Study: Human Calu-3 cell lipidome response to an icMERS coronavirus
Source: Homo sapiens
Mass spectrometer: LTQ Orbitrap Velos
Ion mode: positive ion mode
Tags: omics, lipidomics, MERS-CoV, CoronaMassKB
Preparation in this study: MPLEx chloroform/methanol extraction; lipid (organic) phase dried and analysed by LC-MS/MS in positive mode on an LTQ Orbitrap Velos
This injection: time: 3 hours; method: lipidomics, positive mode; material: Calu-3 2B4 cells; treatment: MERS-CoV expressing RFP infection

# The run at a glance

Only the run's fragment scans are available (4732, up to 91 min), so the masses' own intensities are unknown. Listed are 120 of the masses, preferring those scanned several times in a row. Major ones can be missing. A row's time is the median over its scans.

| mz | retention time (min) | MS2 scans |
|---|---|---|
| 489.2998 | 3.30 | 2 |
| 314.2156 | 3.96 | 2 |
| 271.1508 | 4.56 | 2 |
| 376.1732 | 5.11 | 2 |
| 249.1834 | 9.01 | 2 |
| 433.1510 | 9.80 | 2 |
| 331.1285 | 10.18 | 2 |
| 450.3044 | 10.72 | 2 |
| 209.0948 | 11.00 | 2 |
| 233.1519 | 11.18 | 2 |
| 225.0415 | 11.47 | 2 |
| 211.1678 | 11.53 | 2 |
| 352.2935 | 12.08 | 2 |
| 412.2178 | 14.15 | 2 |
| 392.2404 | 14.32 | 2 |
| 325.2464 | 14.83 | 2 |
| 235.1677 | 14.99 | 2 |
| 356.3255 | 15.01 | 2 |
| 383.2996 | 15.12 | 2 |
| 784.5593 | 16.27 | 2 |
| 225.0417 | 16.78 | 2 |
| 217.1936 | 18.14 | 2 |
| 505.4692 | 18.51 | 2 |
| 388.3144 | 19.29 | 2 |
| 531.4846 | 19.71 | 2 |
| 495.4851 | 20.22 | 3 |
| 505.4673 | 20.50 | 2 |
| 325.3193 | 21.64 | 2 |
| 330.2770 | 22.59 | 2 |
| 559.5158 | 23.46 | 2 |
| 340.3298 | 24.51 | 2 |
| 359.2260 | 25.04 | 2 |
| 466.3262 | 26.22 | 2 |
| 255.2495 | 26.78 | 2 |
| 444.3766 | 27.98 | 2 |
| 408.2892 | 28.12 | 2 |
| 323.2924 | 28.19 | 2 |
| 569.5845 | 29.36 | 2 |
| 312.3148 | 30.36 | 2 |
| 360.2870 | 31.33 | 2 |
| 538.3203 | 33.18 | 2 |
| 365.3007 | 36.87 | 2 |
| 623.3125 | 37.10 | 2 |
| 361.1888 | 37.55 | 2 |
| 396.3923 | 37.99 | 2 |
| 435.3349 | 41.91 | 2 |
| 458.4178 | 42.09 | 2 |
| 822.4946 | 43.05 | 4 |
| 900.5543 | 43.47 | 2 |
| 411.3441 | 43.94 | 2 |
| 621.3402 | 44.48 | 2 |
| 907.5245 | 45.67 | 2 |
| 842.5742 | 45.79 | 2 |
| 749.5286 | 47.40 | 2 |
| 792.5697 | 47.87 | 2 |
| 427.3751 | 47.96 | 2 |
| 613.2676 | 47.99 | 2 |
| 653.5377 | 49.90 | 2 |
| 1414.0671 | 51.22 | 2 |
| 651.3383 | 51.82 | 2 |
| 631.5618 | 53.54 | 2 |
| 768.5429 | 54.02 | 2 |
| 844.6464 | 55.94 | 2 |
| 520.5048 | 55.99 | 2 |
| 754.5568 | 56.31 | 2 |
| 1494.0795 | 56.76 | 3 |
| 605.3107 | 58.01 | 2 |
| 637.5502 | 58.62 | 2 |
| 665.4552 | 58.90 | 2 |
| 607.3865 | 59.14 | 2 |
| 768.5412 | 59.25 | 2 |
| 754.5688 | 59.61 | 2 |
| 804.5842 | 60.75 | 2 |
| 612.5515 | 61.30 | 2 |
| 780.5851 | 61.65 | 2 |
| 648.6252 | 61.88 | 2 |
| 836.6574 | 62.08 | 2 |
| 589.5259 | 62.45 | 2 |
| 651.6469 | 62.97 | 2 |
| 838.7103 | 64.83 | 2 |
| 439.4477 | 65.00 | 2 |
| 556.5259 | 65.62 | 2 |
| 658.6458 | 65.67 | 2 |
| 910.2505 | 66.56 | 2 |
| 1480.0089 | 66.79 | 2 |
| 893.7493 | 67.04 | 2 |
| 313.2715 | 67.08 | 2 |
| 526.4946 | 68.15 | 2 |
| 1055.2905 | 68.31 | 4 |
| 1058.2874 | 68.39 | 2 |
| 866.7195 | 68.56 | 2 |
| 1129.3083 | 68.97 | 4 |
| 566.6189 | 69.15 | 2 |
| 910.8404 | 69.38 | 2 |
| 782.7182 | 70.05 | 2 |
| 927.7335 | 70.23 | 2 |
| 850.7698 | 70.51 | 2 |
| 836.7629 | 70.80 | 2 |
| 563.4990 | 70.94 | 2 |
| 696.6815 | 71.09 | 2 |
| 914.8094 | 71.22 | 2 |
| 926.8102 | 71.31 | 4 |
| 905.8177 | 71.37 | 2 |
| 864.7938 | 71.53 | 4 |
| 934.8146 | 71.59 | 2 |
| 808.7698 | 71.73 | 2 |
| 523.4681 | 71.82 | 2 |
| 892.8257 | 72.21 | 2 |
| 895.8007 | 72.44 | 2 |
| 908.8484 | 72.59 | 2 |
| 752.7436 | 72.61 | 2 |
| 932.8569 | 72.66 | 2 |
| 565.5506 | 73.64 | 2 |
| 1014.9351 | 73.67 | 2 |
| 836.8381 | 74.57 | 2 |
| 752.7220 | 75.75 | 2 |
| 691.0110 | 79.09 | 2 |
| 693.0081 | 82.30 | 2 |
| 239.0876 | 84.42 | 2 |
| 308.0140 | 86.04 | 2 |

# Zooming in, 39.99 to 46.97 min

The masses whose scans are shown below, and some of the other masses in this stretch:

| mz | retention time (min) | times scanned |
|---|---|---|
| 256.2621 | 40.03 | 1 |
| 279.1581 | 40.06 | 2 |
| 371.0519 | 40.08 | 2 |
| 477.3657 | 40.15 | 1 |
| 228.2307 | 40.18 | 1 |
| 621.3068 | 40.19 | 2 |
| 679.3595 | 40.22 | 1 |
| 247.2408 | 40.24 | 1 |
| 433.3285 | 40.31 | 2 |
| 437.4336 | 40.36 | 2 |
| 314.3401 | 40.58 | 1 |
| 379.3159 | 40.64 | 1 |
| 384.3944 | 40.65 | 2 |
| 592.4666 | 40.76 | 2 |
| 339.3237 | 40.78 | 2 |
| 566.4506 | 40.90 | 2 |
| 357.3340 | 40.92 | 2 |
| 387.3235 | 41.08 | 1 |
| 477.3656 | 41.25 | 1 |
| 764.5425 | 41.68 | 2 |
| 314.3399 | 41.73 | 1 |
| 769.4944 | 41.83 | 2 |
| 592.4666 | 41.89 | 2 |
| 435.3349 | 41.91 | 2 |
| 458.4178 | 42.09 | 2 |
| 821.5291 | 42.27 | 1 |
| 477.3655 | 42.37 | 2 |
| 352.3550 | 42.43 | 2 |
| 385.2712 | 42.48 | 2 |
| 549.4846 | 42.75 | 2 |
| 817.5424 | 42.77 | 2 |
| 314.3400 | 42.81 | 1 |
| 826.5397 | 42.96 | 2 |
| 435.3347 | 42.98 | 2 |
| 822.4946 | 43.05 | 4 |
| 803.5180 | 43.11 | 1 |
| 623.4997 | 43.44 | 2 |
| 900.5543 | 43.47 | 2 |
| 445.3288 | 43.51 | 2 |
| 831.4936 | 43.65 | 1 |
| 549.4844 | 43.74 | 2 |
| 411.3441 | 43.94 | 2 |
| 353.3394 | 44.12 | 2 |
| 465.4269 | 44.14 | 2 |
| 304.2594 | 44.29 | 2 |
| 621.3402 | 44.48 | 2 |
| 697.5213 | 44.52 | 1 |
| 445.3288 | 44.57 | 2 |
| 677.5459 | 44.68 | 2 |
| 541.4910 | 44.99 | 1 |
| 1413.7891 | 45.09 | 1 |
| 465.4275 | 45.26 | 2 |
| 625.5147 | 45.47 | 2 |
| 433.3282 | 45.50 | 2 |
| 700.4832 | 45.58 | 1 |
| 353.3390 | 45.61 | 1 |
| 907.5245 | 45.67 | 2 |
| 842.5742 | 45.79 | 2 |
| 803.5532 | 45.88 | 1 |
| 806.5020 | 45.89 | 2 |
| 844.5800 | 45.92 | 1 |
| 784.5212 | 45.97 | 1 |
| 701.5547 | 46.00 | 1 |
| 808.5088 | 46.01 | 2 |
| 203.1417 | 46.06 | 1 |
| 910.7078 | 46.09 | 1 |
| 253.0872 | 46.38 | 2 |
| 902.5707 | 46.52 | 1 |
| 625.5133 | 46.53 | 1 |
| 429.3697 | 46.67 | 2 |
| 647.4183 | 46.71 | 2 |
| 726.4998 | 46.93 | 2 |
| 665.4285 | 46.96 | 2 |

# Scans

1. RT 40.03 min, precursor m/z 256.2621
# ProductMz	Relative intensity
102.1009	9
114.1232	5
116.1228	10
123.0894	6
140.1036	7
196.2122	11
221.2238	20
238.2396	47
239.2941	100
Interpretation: Ion formula probably C16H34NO+. This scan alone may not settle the call. Some main peaks are unassigned, so the spectrum may be mixed.

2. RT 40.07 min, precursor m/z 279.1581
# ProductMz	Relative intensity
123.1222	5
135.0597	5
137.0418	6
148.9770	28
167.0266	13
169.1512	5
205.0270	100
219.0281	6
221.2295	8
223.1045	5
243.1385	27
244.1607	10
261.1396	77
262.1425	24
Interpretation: Ion formula probably C16H23O4+. This scan alone may not settle the call. Some main peaks are unassigned, so the spectrum may be mixed.

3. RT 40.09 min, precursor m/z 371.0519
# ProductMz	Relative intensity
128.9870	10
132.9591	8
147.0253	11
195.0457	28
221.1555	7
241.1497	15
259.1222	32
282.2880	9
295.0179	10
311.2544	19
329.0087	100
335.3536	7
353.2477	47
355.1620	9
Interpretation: Likely metal adduct ion. This scan alone may not settle the call. Confidence 0.76.

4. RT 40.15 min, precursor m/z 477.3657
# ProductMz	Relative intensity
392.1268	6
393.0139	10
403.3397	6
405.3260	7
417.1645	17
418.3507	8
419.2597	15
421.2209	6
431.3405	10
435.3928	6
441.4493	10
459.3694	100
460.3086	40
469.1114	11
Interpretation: Ion formula probably C28H49N2O4+. This scan alone may not settle the call.

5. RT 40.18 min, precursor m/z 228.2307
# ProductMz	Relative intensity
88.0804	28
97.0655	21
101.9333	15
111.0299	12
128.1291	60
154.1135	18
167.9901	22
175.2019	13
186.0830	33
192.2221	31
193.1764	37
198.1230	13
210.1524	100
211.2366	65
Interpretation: Ion formula probably C14H30NO+. Some main peaks are unassigned, so the spectrum may be mixed.

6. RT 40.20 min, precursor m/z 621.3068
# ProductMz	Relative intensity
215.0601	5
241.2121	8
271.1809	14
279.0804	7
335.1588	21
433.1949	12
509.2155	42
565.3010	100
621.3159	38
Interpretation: Ion formula C33H51O7P2+; adduct and structure open. This scan alone may not settle the call. Some main peaks are unassigned, so the spectrum may be mixed.

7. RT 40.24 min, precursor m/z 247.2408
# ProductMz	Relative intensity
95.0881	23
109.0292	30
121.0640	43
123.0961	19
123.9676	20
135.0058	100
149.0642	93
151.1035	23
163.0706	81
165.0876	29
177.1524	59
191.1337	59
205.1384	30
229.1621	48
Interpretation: Ion formula C18H31+; adduct and structure open. This scan alone may not settle the call. Some main peaks are unassigned, so the spectrum may be mixed.

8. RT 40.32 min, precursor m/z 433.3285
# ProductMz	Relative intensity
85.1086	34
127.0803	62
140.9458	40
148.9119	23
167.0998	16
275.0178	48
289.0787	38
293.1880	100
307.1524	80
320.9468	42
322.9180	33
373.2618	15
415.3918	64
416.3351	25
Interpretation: Ion formula probably C27H45O4+. Some main peaks are unassigned, so the spectrum may be mixed.

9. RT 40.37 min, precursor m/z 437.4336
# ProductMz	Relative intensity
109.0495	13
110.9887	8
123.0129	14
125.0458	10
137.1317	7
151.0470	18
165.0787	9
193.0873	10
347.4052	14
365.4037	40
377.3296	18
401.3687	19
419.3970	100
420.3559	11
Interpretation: Ion formula C29H57O2+; adduct and structure open. This scan alone may not settle the call. Some main peaks are unassigned, so the spectrum may be mixed.

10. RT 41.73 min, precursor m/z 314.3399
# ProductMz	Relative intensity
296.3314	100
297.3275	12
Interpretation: Ion formula C20H44NO+; adduct and structure open. Confidence 0.99.
Peak assignments: 296.3314: C20H42N+ (H2O lost)
Structure candidates for C20H43NO [M+H]+, most likely first: 12% Paecilaminol, CCC(C)CC(C)CCCCCCCCCCC(O)C(C)N | 88% not listed

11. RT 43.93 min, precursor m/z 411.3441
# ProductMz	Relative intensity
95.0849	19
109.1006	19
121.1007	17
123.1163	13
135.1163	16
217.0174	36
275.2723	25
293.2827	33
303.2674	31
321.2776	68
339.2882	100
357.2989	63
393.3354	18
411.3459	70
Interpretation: Ion formula probably C25H47O4+. Confidence 0.74.
Peak assignments: 411.3459: precursor | 393.3354: C25H45O3+ (H2O lost) | 357.2989: C21H41O4+ (C4H6 lost) | 339.2882: C21H39O3+ (C4H8O lost) | 321.2776: C21H37O2+ (C4H10O2 lost) | 293.2827: C20H37O+ (C5H10O3 lost) | 275.2723: C20H35+ (C5H12O4 lost) | 135.1163: C10H15+ | 123.1163: C9H15+ | 121.1007: C9H13+ | 109.1006: C8H13+ | 95.0849: C7H11+

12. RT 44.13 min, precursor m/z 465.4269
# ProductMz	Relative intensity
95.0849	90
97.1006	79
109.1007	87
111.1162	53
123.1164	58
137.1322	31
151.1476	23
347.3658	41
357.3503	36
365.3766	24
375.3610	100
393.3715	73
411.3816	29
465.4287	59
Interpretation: Ion formula probably C30H57O3+. Confidence 0.58.
Peak assignments: 465.4287: precursor | 411.3816: C26H51O3+ (C4H6 lost) | 393.3715: C26H49O2+ (C4H8O lost) | 375.3610: C26H47O+ (C4H10O2 lost) | 365.3766: C25H49O+ (C5H8O2 lost) | 347.3658: C25H47+ (C5H10O3 lost) | 151.1476: C11H19+ | 137.1322: C10H17+ | 123.1164: C9H15+ | 111.1162: C8H15+ | 109.1007: C8H13+ | 97.1006: C7H13+ | 95.0849: C7H11+

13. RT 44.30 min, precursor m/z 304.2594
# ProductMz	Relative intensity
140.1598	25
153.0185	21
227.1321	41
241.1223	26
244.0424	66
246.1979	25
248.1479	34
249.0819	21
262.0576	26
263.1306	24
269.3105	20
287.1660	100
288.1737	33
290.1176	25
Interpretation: Ion formula C18H35NNaO+; adduct and structure open. This ion alone may not settle the call. Some main peaks are unassigned, so the spectrum may be mixed.

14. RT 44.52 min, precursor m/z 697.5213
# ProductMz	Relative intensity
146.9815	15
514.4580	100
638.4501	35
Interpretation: [M+Na]+ of SM 32:1;O2, C37H75N2O6P. Confidence 0.97.
Peak assignments: 638.4501: C34H66NNaO6P+ (C3H9N lost) | 514.4580: C32H61NNaO2+ (C5H14NO4P lost) | 146.9815: C2H5NaO4P+

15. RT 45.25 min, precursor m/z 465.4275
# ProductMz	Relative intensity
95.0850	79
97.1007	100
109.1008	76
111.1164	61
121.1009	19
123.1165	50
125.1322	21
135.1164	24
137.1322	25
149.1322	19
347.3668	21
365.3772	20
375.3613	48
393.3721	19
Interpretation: Ion formula probably C30H57O3+. Confidence 0.58.
Peak assignments: 393.3721: C26H49O2+ (C4H8O lost) | 375.3613: C26H47O+ (C4H10O2 lost) | 365.3772: C25H49O+ (C5H8O2 lost) | 347.3668: C25H47+ (C5H10O3 lost) | 149.1322: C11H17+ | 137.1322: C10H17+ | 135.1164: C10H15+ | 125.1322: C9H17+ | 123.1165: C9H15+ | 121.1009: C9H13+ | 111.1164: C8H15+ | 109.1008: C8H13+ | 97.1007: C7H13+ | 95.0850: C7H11+

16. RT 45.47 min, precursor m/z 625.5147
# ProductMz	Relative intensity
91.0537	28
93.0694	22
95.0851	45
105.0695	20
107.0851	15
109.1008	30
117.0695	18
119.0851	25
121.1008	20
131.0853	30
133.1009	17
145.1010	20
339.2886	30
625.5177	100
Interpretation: C41H69O4+; most likely C41H70O5 as [M+H-H2O]+. No structure assigned. Confidence 0.98. Likely class: Glycerolipids.
Peak assignments: 625.5177: precursor | 339.2886: C21H39O3+ | 145.1010: C11H13+ | 133.1009: C10H13+ | 131.0853: C10H11+ | 121.1008: C9H13+ | 119.0851: C9H11+ | 117.0695: C9H9+ | 109.1008: C8H13+ | 107.0851: C8H11+ | 105.0695: C8H9+ | 95.0851: C7H11+ | 93.0694: C7H9+ | 91.0537: C7H7+

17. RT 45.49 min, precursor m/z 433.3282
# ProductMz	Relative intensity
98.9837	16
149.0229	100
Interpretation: Ion formula probably C27H45O4+. Confidence 0.58.
Peak assignments: 149.0229: C8H5O3+
Structure candidates for C27H44O4 [M+H]+, most likely first: 16% 2-O-decyl 1-O-nonyl benzene-1,2-dicarboxylate, CCCCCCCCCCOC(=O)c1ccccc1C(=O)OCCCCCCCCC | 84% not listed

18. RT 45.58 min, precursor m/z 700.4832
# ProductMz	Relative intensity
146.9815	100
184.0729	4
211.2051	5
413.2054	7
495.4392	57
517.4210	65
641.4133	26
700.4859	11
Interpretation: C36H72NO8P, [M+Na]+: PC 28:0 or an isomer (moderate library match). Sum composition; the individual chains are not resolved. Compound class: phosphatidylcholine.
Peak assignments: 700.4859: precursor | 641.4133: C33H63NaO8P+ (C3H9N lost) | 517.4210: C31H58NaO4+ (C5H14NO4P lost) | 495.4392: C31H59O4+ | 413.2054: C19H35NaO6P+ | 211.2051: C14H27O+ | 146.9815: C2H5NaO4P+

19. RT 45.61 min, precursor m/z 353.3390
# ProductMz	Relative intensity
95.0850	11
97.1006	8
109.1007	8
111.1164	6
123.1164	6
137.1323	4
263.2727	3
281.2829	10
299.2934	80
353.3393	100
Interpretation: Ion formula probably C23H45O2+. Confidence 0.88.
Peak assignments: 353.3393: precursor | 299.2934: C19H39O2+ (C4H6 lost) | 281.2829: C19H37O+ (C4H8O lost) | 263.2727: C19H35+ (C4H10O2 lost) | 137.1323: C10H17+ | 123.1164: C9H15+ | 111.1164: C8H15+ | 109.1007: C8H13+ | 97.1006: C7H13+ | 95.0850: C7H11+

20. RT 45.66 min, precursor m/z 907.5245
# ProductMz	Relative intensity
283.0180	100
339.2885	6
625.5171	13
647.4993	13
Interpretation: C47H81NaO13P+; most likely C47H81O13P as [M+Na]+. No structure assigned. Confidence 0.98. Likely class: Glycerophospholipids.
Peak assignments: 339.2885: C21H39O3+ | 283.0180: C6H13NaO9P+

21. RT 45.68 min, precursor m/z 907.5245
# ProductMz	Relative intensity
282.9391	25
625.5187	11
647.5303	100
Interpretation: C47H81NaO13P+; most likely C47H81O13P as [M+Na]+. No structure assigned. Confidence 0.91. Likely class: Glycerophospholipids. This scan alone may not settle the call.
Peak assignments: 625.5187: C41H69O4+

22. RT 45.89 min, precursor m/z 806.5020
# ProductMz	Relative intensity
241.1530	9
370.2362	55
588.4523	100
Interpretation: C48H69N3NaO6+; most likely C48H69N3O6 as [M+Na]+. No structure assigned. Confidence 0.75. Likely class: Benzene and substituted derivatives. This scan alone may not settle the call.
Peak assignments: 370.2362: C23H32NO3+

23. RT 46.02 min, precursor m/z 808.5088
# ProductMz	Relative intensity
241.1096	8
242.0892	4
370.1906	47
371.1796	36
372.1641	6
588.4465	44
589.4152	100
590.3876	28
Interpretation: Ion formula probably C48H69N3NaO6+. What was isolated is the M+2 isotope of that ion. Confidence 0.62.

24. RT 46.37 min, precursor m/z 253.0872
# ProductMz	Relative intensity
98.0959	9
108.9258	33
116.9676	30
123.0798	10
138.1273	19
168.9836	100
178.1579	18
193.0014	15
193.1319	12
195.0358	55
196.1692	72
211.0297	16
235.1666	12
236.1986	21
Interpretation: Small ions: 123.0798 C8H11O+.

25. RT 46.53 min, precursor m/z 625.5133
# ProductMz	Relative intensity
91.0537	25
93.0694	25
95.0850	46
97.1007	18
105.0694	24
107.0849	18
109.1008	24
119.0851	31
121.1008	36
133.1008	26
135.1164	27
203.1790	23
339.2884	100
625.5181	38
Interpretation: C41H69O4+; most likely C41H70O5 as [M+H-H2O]+. No structure assigned. Confidence 0.98. Likely class: Glycerolipids.
Peak assignments: 625.5181: precursor | 339.2884: C21H39O3+ | 203.1790: C15H23+ | 135.1164: C10H15+ | 133.1008: C10H13+ | 121.1008: C9H13+ | 119.0851: C9H11+ | 109.1008: C8H13+ | 107.0849: C8H11+ | 105.0694: C8H9+ | 97.1007: C7H13+ | 95.0850: C7H11+ | 93.0694: C7H9+ | 91.0537: C7H7+

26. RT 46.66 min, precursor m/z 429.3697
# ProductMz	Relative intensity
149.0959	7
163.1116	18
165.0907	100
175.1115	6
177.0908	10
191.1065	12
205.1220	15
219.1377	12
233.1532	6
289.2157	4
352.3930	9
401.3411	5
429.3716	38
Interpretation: Ion formula C29H49O2+; adduct and structure open. Confidence 0.99. Likely class: Prenol lipids.
Peak assignments: 429.3716: precursor | 401.3411: C27H45O2+ (C2H4 lost) | 289.2157: C19H29O2+ (C10H20 lost) | 233.1532: C15H21O2+ (C14H28 lost) | 219.1377: C14H19O2+ | 205.1220: C13H17O2+ | 191.1065: C12H15O2+ | 177.0908: C11H13O2+ | 175.1115: C12H15O+ | 165.0907: C10H13O2+ | 163.1116: C11H15O+ | 149.0959: C10H13O+

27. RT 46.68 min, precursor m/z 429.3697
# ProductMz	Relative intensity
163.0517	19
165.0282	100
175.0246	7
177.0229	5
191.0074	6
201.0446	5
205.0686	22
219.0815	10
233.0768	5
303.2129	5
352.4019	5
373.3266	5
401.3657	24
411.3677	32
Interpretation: Ion formula C29H49O2+; adduct and structure open. This scan alone may not settle the call. Some main peaks are unassigned, so the spectrum may be mixed.

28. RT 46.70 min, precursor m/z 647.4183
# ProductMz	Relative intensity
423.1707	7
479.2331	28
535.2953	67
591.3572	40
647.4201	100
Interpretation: Losses from the precursor: C4H8 to 591.3572. Tentative formulas, best first: C30H63O14+, score 0.48.

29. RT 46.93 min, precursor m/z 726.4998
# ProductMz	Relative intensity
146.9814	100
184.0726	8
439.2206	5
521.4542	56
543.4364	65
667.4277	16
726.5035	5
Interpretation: C38H74NNaO8P+; most likely C38H74NO8P as [M+Na]+. No structure assigned. Confidence 0.87. Likely class: Glycerophospholipids.
Peak assignments: 726.5035: precursor | 667.4277: C35H65NaO8P+ (C3H9N lost) | 543.4364: C33H60NaO4+ (C5H14NO4P lost) | 439.2206: C21H37NaO6P+ | 146.9814: C2H5NaO4P+

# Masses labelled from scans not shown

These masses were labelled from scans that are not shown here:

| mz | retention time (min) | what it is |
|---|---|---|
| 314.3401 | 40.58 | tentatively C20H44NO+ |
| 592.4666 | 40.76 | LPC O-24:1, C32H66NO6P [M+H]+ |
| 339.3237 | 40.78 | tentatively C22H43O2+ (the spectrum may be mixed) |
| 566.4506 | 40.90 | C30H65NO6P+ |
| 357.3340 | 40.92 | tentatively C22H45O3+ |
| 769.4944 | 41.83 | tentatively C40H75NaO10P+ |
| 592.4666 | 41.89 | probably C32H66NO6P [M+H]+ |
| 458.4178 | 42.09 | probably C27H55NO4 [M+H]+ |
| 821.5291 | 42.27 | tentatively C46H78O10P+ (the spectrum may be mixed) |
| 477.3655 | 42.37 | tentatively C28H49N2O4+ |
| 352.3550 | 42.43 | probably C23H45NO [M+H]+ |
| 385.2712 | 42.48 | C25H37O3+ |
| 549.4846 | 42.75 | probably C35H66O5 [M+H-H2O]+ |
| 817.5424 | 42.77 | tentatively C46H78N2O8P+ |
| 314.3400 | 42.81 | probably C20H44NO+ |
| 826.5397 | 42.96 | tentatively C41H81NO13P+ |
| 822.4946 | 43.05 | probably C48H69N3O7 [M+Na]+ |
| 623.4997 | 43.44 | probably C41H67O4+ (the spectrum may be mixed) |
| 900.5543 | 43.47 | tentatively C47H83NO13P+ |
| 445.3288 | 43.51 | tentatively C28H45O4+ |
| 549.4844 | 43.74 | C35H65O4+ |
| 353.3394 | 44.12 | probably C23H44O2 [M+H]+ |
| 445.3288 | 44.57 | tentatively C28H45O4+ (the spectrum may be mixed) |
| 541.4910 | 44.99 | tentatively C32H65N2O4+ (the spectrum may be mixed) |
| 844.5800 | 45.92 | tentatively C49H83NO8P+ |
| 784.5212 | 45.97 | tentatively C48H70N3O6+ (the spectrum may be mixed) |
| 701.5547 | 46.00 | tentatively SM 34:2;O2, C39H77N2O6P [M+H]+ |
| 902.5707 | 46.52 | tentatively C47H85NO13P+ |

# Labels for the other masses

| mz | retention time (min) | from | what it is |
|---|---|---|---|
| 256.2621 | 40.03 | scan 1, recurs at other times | tentatively C16H34NO+ (the spectrum may be mixed) (perhaps background, or a peak's tail) |
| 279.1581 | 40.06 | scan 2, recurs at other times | tentatively C16H23O4+ (the spectrum may be mixed) (perhaps background, or a peak's tail) |
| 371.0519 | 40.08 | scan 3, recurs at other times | probably a metal adduct ion (perhaps background, or a peak's tail) |
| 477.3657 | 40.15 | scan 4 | tentatively C28H49N2O4+ |
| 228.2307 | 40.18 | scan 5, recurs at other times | tentatively C14H30NO+ (the spectrum may be mixed) (perhaps background, or a peak's tail) |
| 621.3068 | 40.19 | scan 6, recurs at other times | probably C33H51O7P2+ (the spectrum may be mixed) (perhaps background, or a peak's tail) |
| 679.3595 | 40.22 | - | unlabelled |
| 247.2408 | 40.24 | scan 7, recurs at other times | probably C18H31+ (the spectrum may be mixed) (perhaps background, or a peak's tail) |
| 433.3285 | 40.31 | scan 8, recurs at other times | tentatively C27H45O4+ (the spectrum may be mixed) (perhaps background, or a peak's tail) |
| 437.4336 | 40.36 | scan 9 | probably C29H57O2+ (the spectrum may be mixed) |
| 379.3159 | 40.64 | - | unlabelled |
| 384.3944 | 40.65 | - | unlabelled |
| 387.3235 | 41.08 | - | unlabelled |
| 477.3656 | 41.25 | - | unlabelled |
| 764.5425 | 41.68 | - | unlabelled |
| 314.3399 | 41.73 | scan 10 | C20H44NO+ |
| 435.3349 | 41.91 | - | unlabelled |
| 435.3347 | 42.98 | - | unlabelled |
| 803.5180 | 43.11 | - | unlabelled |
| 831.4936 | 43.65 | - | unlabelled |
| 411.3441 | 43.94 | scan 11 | tentatively C25H47O4+ |
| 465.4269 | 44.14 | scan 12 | tentatively C30H57O3+ |
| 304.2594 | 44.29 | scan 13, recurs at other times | probably C18H35NNaO+ (the spectrum may be mixed) (perhaps background, or a peak's tail) |
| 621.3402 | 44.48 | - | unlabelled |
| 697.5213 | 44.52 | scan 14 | SM 32:1;O2, C37H75N2O6P [M+Na]+ |
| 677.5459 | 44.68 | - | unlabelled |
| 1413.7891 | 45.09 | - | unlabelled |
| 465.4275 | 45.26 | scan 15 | tentatively C30H57O3+ |
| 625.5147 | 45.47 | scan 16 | probably C41H70O5 [M+H-H2O]+ |
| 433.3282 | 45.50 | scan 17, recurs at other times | tentatively C27H45O4+ (perhaps background, or a peak's tail) |
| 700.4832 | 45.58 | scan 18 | tentatively PC 28:0 or an isomer, C36H72NO8P [M+Na]+ |
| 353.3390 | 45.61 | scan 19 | tentatively C23H45O2+ |
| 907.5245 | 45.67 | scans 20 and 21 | probably C47H81O13P [M+Na]+ |
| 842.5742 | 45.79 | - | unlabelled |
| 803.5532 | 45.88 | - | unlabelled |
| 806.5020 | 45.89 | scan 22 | probably C48H69N3O6 [M+Na]+ |
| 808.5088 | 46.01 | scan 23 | perhaps an isotope peak of C48H69N3NaO6+ |
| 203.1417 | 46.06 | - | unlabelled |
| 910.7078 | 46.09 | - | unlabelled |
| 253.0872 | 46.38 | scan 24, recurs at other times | unlabelled (perhaps background, or a peak's tail) |
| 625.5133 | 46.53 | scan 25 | probably C41H70O5 [M+H-H2O]+ |
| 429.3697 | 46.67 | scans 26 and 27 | C29H49O2+ |
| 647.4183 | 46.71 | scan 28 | unlabelled |
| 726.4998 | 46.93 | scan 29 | probably C38H74NO8P [M+Na]+ |
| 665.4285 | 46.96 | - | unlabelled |